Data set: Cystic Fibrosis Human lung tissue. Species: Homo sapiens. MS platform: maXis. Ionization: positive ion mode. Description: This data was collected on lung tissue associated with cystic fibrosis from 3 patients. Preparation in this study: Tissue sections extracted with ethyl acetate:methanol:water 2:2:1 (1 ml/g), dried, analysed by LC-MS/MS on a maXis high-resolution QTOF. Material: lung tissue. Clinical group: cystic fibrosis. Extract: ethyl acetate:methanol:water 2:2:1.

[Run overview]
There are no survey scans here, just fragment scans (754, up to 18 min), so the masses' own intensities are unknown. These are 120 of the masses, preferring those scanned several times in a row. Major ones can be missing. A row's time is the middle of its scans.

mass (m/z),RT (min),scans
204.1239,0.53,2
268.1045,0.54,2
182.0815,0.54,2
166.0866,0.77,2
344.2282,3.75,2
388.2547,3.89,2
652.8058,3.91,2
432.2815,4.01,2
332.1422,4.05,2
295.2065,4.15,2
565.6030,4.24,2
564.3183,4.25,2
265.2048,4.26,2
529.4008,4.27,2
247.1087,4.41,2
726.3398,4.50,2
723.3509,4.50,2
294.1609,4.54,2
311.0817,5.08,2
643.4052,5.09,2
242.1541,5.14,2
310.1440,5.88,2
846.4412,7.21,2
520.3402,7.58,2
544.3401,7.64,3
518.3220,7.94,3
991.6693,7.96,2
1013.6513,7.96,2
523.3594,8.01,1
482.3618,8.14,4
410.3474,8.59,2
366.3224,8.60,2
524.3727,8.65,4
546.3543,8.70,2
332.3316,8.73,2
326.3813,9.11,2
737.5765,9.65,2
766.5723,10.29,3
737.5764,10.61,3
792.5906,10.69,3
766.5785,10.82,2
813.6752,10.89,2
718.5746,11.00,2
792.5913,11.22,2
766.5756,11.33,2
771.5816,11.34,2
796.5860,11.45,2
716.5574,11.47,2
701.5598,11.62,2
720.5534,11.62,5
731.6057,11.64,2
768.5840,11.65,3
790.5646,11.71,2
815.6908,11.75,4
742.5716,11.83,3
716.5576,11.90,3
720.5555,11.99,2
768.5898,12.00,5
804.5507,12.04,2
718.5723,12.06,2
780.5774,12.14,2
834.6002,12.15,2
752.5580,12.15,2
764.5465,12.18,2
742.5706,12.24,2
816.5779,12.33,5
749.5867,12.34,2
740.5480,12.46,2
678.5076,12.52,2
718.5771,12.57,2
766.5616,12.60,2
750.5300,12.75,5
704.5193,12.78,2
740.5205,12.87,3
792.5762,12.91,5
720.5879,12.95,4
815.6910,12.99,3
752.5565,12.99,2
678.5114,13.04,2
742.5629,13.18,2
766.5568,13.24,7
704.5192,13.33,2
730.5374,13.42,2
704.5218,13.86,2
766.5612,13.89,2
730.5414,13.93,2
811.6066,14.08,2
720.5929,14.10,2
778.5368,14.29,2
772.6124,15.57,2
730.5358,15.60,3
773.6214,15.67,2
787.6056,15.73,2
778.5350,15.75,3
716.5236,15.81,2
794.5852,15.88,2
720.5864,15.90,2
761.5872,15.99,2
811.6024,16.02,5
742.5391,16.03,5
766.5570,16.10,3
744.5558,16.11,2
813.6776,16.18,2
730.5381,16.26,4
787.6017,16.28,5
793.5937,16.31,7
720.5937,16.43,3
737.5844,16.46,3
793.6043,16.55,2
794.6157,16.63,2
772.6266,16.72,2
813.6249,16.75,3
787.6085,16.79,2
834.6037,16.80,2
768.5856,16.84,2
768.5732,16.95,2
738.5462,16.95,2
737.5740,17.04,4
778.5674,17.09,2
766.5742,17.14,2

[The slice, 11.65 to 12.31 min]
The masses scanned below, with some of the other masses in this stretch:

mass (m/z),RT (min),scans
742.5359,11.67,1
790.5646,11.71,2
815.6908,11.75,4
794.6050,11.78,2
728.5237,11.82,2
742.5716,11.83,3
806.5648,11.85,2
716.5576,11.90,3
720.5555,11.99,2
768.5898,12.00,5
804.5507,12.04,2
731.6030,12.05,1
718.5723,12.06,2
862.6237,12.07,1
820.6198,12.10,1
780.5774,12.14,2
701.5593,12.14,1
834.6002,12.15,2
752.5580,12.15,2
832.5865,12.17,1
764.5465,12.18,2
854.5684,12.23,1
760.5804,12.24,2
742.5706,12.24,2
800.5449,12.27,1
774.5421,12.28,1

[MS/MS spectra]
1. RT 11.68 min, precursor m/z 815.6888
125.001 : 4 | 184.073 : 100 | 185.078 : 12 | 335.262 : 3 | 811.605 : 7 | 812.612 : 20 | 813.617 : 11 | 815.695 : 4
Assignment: Best ion formula, uncertain: C47H94N2O6P+. What was isolated is the M+2 isotope of that ion.

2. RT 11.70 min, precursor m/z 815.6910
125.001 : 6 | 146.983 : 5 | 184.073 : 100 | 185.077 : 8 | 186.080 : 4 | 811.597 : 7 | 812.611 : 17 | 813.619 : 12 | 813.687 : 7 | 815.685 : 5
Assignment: Tentatively the lipid SM 42:2;O2 (C47H93N2O6P, [M+H]+). What was isolated is the M+2 isotope of that ion.

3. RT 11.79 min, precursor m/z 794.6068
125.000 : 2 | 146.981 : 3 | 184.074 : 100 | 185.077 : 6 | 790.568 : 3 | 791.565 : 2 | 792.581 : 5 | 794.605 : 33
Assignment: Best ion formula, uncertain: C46H85NO7P+. Class: Glycerophospholipids.

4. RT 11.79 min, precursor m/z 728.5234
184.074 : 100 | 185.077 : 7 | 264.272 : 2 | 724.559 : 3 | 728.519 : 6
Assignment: Ion C40H75NO8P+, likely [M+H]+ of C40H74NO8P; structure open. Class: Glycerophospholipids.

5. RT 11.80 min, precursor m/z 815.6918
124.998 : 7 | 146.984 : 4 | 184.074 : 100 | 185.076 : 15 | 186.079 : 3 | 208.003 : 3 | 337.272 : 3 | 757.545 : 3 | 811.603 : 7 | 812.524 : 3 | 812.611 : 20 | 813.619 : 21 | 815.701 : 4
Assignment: Tentatively the lipid SM 42:2;O2 (C47H93N2O6P, [M+H]+). What was isolated is the M+2 isotope of that ion.

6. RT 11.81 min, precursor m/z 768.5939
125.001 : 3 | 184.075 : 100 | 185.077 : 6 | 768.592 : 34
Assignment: Tentatively the lipid PC O-36:4 (C44H82NO7P, [M+H]+).

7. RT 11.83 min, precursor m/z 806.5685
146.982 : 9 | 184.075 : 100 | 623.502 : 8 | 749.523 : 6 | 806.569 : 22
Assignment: Likely the lipid PC 38:6 (C46H80NO8P, [M+H]+).

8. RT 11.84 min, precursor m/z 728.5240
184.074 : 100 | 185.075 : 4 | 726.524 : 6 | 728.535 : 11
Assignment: Ion C40H75NO8P+, likely [M+H]+ of C40H74NO8P; structure open. Class: Glycerophospholipids.

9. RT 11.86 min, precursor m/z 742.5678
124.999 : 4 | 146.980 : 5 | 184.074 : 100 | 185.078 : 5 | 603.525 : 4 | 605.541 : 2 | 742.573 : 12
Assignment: Ion C42H81NO7P+, likely [M+H]+ of C42H80NO7P; structure open. This scan alone may not settle the call.

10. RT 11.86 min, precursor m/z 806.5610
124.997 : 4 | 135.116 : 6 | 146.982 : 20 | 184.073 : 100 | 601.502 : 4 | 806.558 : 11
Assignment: Likely the lipid PC 38:7 (C46H78NO8P, [M+H]+). What was isolated is the M+2 isotope of that ion.

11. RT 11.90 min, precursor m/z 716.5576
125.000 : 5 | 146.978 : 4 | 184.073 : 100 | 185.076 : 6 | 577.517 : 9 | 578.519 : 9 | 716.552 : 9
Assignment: Ion C40H79NO7P+, likely [M+H]+ of C40H78NO7P; structure open.
Assigned peaks: m/z 577.517 C37H69O4+ | m/z 716.552 C40H79NO7P+ (precursor)

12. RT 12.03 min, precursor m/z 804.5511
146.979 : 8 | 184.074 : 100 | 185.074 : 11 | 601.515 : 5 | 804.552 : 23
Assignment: Ion C46H79NO8P+, likely [M+H]+ of C46H78NO8P; structure open.

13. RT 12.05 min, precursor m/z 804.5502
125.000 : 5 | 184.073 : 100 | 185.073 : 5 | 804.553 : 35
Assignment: Likely the lipid PC 38:7 (C46H78NO8P, [M+H]+). This scan alone may not settle the call.

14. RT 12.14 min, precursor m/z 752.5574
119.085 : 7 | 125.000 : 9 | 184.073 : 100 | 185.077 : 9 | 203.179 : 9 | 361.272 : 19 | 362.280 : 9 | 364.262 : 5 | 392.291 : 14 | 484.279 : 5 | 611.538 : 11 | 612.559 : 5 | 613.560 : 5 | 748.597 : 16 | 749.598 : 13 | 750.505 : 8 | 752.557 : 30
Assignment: Ion formula C43H79NO7P+; adduct and structure open. Class: Glycerophospholipids. This scan alone may not settle the call.
Assigned peaks: m/z 119.085 C9H11+ | m/z 203.179 C15H23+ | m/z 361.272 C23H37O3+ | m/z 362.280 C19H41NO3P+ | m/z 392.291 C20H43NO4P+ | m/z 484.279 C25H43NO6P+ | m/z 611.538 C41H71O3+ | m/z 613.560 C41H73O3+ | m/z 752.557 C43H79NO7P+ (precursor)

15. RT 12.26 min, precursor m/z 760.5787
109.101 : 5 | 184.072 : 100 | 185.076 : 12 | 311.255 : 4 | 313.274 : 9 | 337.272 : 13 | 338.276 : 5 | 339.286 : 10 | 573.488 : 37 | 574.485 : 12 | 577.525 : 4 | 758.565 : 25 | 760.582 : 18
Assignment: Tentatively the lipid PC 34:1 (C42H82NO8P, [M+H]+). This scan alone may not settle the call.
Assigned peaks: m/z 109.101 C8H13+ | m/z 311.255 C19H35O3+ | m/z 313.274 C19H37O3+ | m/z 337.272 C21H37O3+ | m/z 760.582 C42H83NO8P+ (precursor)

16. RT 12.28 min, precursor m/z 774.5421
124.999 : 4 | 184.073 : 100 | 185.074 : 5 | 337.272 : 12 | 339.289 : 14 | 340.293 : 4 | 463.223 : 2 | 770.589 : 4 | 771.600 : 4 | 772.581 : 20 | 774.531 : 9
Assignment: Best ion formula, uncertain: C45H77NO7P+.
Assigned peaks: m/z 337.272 C21H37O3+ | m/z 339.289 C21H39O3+

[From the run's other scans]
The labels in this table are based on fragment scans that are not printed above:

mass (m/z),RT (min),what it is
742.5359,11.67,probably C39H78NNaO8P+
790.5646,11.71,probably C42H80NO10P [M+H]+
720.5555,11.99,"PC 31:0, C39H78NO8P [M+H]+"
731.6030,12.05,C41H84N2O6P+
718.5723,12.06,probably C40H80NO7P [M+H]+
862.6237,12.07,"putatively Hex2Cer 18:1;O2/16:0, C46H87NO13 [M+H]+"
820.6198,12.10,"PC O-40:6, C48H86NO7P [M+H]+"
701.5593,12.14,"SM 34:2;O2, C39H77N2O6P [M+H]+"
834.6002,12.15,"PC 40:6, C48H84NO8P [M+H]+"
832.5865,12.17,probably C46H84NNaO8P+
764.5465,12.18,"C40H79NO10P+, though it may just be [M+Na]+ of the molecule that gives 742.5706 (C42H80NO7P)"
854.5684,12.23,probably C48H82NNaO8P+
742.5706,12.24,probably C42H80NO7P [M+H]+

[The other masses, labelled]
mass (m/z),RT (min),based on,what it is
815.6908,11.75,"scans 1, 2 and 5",perhaps an isotope peak of C47H94N2O6P+
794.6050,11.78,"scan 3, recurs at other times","tentatively C46H85NO7P+ (perhaps background, or a peak's tail)"
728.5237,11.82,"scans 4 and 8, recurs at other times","probably C40H74NO8P [M+H]+ (perhaps background, or a peak's tail)"
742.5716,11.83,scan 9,probably C42H80NO7P [M+H]+
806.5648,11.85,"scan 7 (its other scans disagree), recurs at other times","likely PC 38:6, C46H80NO8P [M+H]+ (perhaps background, or a peak's tail)"
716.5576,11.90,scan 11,probably C40H78NO7P [M+H]+
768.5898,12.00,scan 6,"tentatively PC O-36:4, C44H82NO7P [M+H]+"
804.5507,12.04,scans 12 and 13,"likely PC 38:7, C46H78NO8P [M+H]+"
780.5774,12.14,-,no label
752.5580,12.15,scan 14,probably C43H79NO7P+
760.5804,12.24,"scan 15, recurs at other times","tentatively PC 34:1, C42H82NO8P [M+H]+ (perhaps background, or a peak's tail)"
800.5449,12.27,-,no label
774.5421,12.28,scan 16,tentatively C45H77NO7P+